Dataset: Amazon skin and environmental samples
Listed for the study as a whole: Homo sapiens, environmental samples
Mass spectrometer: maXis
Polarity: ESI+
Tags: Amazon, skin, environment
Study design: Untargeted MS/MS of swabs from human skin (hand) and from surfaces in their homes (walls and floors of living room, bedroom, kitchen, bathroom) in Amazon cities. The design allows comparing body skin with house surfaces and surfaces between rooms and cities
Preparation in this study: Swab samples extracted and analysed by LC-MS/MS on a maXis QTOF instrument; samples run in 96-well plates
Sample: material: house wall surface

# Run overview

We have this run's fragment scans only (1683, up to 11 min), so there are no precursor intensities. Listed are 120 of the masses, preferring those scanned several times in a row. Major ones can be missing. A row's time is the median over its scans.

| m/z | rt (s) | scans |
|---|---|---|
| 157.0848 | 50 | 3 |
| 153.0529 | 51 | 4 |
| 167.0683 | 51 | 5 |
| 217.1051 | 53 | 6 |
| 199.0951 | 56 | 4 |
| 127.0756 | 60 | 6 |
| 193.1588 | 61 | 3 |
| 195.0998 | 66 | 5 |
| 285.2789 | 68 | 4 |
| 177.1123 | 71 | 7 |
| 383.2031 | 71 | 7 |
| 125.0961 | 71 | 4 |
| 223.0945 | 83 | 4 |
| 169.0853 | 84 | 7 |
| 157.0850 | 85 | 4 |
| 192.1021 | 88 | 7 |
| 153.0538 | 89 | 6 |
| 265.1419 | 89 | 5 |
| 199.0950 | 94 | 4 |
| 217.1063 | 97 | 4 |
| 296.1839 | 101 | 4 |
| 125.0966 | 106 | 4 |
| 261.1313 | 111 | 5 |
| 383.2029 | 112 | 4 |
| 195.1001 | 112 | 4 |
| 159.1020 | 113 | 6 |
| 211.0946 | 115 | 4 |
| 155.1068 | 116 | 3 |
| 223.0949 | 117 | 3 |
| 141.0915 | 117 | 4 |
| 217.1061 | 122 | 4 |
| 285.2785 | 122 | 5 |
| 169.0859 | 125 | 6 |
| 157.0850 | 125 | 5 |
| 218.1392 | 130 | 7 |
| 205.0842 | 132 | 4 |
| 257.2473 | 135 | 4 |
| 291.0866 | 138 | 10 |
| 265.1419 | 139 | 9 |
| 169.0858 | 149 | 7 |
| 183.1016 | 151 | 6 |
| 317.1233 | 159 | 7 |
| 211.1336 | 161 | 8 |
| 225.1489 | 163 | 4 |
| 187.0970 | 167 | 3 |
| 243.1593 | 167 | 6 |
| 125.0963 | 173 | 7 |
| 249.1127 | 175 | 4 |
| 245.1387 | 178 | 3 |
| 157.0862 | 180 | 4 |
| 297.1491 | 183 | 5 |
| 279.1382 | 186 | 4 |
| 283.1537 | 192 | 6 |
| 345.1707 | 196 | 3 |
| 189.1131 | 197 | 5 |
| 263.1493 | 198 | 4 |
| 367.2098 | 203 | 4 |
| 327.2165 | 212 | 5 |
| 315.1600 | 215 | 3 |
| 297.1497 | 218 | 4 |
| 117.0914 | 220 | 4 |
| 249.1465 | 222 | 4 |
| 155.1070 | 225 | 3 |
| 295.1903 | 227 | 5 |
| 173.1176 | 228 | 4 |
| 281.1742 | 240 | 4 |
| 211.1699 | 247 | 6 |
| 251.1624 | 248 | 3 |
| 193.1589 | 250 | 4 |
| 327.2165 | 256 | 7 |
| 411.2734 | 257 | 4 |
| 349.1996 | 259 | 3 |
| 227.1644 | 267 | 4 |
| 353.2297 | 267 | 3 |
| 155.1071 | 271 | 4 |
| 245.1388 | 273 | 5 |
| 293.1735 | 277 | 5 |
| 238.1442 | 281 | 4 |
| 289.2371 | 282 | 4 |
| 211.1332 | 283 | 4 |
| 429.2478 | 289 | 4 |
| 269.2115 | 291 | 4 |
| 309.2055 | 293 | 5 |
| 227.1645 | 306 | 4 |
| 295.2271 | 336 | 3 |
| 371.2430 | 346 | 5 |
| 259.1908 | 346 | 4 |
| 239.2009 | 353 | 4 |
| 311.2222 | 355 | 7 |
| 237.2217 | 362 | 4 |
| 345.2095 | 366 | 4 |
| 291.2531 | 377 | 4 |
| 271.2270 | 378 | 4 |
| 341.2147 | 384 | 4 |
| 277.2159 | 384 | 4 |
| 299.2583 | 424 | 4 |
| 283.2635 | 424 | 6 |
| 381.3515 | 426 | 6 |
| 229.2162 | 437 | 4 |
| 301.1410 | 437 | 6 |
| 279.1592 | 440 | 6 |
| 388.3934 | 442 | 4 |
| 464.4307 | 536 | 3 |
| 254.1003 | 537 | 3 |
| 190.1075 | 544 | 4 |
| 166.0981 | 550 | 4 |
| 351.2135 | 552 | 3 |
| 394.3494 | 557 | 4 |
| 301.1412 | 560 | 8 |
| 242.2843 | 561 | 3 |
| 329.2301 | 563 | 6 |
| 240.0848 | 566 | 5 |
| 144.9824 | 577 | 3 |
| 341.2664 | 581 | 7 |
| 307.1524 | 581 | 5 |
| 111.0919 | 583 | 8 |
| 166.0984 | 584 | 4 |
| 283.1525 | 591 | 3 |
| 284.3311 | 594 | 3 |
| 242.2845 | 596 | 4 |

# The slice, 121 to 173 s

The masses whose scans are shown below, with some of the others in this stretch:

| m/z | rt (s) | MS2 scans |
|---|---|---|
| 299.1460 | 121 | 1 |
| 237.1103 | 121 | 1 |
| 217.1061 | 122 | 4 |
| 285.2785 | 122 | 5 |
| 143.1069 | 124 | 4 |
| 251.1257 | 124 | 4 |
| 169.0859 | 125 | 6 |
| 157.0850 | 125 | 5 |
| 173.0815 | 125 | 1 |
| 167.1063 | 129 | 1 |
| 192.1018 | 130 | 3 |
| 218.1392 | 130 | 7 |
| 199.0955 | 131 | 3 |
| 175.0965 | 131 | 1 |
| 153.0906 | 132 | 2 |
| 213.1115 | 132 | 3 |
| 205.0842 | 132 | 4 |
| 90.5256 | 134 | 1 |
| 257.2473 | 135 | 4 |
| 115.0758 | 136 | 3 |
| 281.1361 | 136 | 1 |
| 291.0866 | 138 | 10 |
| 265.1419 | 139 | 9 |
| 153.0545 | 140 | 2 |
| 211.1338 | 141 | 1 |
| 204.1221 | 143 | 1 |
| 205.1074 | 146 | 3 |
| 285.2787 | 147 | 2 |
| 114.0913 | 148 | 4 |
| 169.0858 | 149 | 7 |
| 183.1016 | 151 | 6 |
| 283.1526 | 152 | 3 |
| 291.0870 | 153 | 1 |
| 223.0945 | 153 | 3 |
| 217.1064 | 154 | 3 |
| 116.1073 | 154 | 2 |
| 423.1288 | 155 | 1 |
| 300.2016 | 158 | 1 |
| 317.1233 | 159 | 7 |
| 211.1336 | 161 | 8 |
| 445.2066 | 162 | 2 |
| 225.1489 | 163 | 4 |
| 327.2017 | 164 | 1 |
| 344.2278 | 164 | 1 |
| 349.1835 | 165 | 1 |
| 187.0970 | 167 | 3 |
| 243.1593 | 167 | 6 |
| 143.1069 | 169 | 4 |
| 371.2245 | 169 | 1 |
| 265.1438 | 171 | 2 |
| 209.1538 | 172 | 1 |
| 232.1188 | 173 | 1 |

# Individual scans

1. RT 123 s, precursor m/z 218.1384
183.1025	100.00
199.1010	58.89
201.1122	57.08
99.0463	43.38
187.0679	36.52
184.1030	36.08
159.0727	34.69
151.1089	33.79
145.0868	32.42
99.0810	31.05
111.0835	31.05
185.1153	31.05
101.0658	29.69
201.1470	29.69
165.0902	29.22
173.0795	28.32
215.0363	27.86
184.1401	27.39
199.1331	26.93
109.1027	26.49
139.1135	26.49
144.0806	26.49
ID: Precursor loses NH3 to 201.1122, C2H7N to 173.0795. Composition C10H20NO4+; not identified further. Much of the strong signal is not assigned to this ion.

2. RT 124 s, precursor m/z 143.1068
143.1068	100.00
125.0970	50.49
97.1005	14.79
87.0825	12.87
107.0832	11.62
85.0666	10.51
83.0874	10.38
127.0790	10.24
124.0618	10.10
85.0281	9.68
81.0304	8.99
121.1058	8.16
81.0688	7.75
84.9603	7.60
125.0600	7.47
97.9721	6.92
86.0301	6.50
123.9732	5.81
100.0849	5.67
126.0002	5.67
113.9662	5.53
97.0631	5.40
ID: Precursor loses H2O to 125.0970, CH2O2 to 97.1005. Composition C8H15O2+; not identified further.

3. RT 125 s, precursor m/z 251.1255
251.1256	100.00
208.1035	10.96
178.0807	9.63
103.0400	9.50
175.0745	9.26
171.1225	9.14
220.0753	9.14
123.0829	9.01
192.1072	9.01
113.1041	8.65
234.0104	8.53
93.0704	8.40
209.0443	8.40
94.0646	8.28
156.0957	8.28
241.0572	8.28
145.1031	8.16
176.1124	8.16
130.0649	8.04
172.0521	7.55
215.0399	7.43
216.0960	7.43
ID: Ion formula probably C12H20NaO4+. This scan alone may not settle the call.

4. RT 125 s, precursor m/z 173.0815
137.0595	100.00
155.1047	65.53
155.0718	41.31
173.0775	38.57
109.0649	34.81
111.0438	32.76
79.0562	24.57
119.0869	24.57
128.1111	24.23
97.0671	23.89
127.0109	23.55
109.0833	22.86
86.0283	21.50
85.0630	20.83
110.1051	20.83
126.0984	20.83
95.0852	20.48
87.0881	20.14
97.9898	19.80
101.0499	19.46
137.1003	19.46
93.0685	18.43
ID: Precursor loses H2O to 155.0718, 2 H2O to 137.0595, CH2O2 + H2O to 109.0649. Fragment formulas: 137.0595 C8H9O2+, 111.0438 C6H7O2+, 109.0649 C7H9O+. Likely formula C8H12O4 ([M+H]+, ion C8H13O4+). Much of the strong signal is not assigned to this ion.

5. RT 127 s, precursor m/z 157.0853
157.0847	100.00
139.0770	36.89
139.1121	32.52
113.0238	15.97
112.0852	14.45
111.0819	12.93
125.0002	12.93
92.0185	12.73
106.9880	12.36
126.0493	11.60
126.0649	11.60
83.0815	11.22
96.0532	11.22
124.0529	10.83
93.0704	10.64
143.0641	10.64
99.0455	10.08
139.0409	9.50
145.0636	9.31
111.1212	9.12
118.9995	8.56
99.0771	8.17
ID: Assigned product ions: 113.0238 C5H5O3+, 93.0704 C7H9+. Ion formula probably C8H13O3+.

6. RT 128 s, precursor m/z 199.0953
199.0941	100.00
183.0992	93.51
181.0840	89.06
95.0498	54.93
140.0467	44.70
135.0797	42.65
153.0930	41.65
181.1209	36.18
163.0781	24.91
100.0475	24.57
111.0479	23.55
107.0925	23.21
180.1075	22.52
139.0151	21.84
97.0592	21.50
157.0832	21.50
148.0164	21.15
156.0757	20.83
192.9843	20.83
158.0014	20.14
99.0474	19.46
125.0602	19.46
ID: Precursor loses H2O to 181.0840, CH2O2 + H2O to 135.0797. Low-mass fragments fit 125.0602 C7H9O2+, 95.0498 C6H7O+.

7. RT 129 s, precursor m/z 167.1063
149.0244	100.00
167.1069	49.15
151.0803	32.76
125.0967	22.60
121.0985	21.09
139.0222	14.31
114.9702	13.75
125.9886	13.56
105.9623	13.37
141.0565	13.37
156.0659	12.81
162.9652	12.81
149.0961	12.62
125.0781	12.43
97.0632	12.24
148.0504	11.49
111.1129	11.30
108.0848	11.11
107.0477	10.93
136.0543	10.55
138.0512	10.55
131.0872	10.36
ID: Precursor loses H2O to 149.0961, C2H2O to 125.0967. Fragment formulas: 149.0961 C10H13O+, 125.0967 C8H13O+. Ion formula probably C10H15O2+. Much of the strong signal is not assigned to this ion.

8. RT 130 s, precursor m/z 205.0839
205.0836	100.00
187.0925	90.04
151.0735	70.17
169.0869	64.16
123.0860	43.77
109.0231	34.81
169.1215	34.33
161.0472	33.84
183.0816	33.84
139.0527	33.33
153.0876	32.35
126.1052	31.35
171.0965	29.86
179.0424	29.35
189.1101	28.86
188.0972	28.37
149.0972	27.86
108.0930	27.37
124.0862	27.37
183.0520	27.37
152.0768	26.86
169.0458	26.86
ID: Ion formula probably C10H14NaO3+. Much of the strong signal is not assigned to this ion.

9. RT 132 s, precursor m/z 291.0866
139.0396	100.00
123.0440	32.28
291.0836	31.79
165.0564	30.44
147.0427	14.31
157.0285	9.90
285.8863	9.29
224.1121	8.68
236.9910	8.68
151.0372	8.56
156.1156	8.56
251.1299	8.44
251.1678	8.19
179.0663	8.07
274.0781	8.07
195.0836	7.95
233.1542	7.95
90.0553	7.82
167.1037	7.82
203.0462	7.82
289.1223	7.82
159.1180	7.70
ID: Composition C15H15O6+; not identified further. Estimated probability 1.00.
Possible structures for C15H14O6 [M+H]+ (probability):
- epicatechin, Oc1cc(O)c2c(c1)OC(c1ccc(O)c(O)c1)C(O)C2 24%
- 3`,4,4`,5,7-Pentahydroxyflavan, Oc1cc(O)c2c(c1)OC(c1ccc(O)c(O)c1)CC2O 3%
- something else 73%

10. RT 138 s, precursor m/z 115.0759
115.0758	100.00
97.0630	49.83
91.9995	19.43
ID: Composition C6H11O2+; not identified further. This scan alone may not settle the call.

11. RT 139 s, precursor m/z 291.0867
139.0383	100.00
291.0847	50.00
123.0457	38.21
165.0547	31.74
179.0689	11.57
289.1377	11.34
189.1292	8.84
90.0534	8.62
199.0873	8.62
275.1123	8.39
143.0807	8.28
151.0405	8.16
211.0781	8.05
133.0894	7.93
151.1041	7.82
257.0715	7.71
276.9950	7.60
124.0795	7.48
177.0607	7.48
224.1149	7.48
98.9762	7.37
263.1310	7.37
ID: Fragments: 165.0547 C9H9O3+, 139.0383 C7H7O3+. Composition C15H15O6+; not identified further. Estimated probability 1.00.
Possible structures for C15H14O6 [M+H]+ (probability):
- epicatechin, Oc1cc(O)c2c(c1)OC(c1ccc(O)c(O)c1)C(O)C2 24%
- O=C1C=CC(C2Oc3cc(O)cc(O)c3CC2O)CC1=O 3%
- something else 73%

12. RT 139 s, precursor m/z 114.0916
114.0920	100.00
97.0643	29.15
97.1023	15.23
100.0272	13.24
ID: Composition C6H12NO+; not identified further. Estimated probability 0.98.

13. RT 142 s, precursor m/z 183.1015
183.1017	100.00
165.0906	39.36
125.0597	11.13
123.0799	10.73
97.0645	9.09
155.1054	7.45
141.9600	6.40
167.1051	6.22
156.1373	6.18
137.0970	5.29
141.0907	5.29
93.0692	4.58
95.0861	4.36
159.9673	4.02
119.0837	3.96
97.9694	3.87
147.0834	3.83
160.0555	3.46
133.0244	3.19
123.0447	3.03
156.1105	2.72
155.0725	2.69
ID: Likely formula C10H14O3 ([M+H]+, ion C10H15O3+). Estimated probability 0.91.

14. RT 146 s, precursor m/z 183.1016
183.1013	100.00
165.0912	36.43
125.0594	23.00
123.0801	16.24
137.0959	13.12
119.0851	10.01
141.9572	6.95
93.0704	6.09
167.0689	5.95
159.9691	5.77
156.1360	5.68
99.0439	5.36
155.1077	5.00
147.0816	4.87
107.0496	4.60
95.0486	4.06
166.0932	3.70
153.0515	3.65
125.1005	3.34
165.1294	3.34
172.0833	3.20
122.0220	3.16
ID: Fragments: 165.0912 C10H13O2+, 125.0594 C7H9O2+. Composition C10H15O3+; not identified further. Estimated probability 1.00.

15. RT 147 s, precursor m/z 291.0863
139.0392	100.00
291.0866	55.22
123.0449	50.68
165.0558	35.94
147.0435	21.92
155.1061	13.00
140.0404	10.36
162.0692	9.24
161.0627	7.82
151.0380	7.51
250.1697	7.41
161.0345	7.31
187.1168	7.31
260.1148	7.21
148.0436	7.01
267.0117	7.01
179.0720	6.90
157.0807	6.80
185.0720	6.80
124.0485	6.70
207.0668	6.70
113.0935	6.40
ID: Composition C15H15O6+; not identified further. Estimated probability 1.00.
Possible structures for C15H14O6 [M+H]+ (probability):
- epicatechin, Oc1cc(O)c2c(c1)OC(c1ccc(O)c(O)c1)C(O)C2 24%
- 2-(2,3-dihydroxyphenyl)-3,4-dihydro-2H-chromene-3,5,7-triol, Oc1cc(O)c2c(c1)OC(c1cccc(O)c1O)C(O)C2 5%
- something else 71%

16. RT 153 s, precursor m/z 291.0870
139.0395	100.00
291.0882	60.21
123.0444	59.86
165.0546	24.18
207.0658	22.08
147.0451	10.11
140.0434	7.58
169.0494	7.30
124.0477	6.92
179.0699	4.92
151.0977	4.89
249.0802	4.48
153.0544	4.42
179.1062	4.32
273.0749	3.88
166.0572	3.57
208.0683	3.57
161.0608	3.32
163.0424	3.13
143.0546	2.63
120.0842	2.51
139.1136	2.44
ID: Assigned ions: 139.0395 C7H7O3+, 123.0444 C7H7O2+. Level 3: C15H14O6 | [M+H]+ | epicatechin or isomer | Oc1cc(O)c2c(c1)OC(c1ccc(O)c(O)c1)C(O)C2 The isomer 3`,4,4`,5,7-Pentahydroxyflavan (Oc1cc(O)c2c(c1)OC(c1ccc(O)c(O)c1)CC2O) fits about as well.

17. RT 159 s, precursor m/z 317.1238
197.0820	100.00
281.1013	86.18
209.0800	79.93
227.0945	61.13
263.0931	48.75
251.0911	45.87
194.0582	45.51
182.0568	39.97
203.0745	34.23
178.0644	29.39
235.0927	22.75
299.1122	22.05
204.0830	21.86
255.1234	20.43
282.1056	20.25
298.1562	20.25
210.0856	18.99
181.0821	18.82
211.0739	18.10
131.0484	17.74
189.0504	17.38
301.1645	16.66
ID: Fragments: 281.1013 C14H17O6+, 197.0820 C10H13O4+. Composition C14H21O8+; not identified further. Possibly formed in the source. Estimated probability 0.91.

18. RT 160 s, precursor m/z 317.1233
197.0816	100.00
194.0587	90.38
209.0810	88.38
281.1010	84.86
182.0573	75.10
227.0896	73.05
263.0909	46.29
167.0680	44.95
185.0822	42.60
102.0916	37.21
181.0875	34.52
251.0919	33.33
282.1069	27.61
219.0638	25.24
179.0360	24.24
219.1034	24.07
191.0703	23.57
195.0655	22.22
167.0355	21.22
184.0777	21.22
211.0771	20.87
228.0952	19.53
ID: Fragment formulas: 209.0810 C11H13O4+, 197.0816 C10H13O4+. Composition C14H21O8+; not identified further. Possibly formed in the source. Estimated probability 1.00.

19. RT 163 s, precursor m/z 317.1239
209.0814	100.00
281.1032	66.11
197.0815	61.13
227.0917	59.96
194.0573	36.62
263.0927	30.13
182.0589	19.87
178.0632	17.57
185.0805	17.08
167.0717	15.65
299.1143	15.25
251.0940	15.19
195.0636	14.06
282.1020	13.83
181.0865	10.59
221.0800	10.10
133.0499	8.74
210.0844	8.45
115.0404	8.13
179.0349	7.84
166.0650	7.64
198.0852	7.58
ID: Fragments: 281.1032 C14H17O6+, 209.0814 C11H13O4+, 197.0815 C10H13O4+. Composition C14H21O8+; not identified further. Possibly formed in the source. Estimated probability 1.00.

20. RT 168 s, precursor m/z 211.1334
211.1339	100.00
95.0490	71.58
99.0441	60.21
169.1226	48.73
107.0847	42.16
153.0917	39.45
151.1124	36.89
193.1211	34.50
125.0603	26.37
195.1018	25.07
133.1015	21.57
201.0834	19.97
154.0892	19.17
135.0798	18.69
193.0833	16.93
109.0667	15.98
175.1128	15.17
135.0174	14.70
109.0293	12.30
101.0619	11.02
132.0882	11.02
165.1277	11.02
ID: The ion is best explained as C12H19O3+.

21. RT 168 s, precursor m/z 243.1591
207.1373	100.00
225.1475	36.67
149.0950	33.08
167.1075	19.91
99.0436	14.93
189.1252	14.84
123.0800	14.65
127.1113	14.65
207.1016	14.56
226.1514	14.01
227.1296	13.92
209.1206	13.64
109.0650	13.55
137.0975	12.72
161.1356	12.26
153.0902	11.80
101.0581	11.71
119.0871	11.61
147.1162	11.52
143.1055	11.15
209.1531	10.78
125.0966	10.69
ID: Likely formula C13H22O4 ([M+H]+, ion C13H23O4+). Estimated probability 0.93.

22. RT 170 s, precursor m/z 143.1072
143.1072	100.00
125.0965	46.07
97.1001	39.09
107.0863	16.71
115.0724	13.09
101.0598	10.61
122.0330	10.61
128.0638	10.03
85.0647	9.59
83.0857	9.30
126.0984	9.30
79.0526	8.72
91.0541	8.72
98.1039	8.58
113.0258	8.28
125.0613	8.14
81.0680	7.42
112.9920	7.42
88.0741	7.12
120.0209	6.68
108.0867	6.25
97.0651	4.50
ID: Fragment formulas: 125.0965 C8H13O+, 107.0863 C8H11+, 101.0598 C5H9O2+, 97.1001 C7H13+, 85.0647 C5H9O+, 83.0857 C6H11+. Composition C8H15O2+; not identified further. Estimated probability 1.00.

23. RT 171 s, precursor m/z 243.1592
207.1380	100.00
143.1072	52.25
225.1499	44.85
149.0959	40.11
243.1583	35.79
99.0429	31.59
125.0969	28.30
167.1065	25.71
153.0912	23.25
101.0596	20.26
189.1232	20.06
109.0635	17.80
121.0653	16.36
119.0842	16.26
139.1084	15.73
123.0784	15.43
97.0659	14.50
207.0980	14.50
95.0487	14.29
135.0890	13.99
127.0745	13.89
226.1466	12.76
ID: Likely formula C13H22O4 ([M+H]+, ion C13H23O4+). Estimated probability 0.92.

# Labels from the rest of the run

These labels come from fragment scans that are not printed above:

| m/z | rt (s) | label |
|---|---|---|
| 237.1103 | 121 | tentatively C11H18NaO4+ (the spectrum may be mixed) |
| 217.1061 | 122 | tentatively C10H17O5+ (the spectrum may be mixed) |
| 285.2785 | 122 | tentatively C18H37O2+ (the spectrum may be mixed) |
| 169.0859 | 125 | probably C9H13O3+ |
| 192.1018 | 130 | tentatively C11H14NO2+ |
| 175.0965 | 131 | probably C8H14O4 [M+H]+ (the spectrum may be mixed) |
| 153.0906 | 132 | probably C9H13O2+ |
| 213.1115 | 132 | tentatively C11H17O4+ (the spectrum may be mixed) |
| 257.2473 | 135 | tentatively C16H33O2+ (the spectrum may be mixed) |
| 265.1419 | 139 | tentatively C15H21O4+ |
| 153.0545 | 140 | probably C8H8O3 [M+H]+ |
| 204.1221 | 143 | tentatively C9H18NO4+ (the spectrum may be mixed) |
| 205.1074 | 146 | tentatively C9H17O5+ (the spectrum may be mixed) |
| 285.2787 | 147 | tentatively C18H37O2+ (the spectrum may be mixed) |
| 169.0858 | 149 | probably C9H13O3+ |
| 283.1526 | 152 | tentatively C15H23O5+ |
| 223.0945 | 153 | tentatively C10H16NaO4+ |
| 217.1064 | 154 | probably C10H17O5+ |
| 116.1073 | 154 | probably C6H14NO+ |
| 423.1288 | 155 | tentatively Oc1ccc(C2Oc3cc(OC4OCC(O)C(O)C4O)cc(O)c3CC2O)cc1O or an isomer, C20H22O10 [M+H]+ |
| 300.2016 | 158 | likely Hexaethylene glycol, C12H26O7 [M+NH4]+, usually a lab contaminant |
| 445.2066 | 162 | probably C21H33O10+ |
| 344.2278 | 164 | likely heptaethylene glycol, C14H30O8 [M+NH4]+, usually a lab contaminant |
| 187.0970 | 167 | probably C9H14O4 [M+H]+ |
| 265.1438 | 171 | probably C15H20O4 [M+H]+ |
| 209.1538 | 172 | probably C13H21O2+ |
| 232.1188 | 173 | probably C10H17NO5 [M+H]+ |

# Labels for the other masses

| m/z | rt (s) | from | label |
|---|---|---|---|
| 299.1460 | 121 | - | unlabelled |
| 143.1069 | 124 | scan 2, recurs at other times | probably C8H15O2+ (perhaps background, or a peak's tail) |
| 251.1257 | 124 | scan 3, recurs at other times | tentatively C12H20NaO4+ (perhaps background, or a peak's tail) |
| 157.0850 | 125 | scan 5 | tentatively C8H13O3+ |
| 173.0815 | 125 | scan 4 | probably C8H12O4 [M+H]+ (the spectrum may be mixed) |
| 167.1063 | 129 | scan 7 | tentatively C10H15O2+ (the spectrum may be mixed) |
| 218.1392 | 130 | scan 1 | probably C10H20NO4+ (the spectrum may be mixed) |
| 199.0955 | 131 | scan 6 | unlabelled |
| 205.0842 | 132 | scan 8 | tentatively C10H14NaO3+ (the spectrum may be mixed) |
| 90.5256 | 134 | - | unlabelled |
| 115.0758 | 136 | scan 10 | probably C6H11O2+ |
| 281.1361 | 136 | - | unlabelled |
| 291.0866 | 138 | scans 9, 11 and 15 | C15H15O6+ |
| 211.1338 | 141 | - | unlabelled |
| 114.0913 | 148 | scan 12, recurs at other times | C6H12NO+ (perhaps background, or a peak's tail) |
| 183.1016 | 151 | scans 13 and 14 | probably C10H14O3 [M+H]+ |
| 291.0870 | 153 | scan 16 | tentatively epicatechin or an isomer, C15H14O6 [M+H]+ |
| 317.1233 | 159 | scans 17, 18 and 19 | C14H21O8+ |
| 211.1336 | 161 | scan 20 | C12H19O3+ |
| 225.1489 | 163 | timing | probably [M+H-H2O]+ of the molecule that gives 243.1593 (C13H22O4) |
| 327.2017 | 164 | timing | probably [M+H]+ of the molecule that gives 344.2278 (likely heptaethylene glycol), usually a lab contaminant |
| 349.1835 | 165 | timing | probably [M+Na]+ of the molecule that gives 344.2278 (likely heptaethylene glycol), usually a lab contaminant |
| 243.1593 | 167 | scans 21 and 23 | probably C13H22O4 [M+H]+ |
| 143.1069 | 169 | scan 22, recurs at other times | C8H15O2+ (perhaps background, or a peak's tail) |
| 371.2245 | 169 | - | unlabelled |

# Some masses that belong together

- At 164 s, 3 masses probably come from one molecule, likely heptaethylene glycol (C14H30O8), usually a lab contaminant: 344.2278 [M+NH4]+, 327.2017 [M+H]+ and 349.1835 [M+Na]+.
- At 167 s, 2 masses probably come from one molecule, C13H22O4: 243.1593 [M+H]+ and 225.1489 [M+H-H2O]+.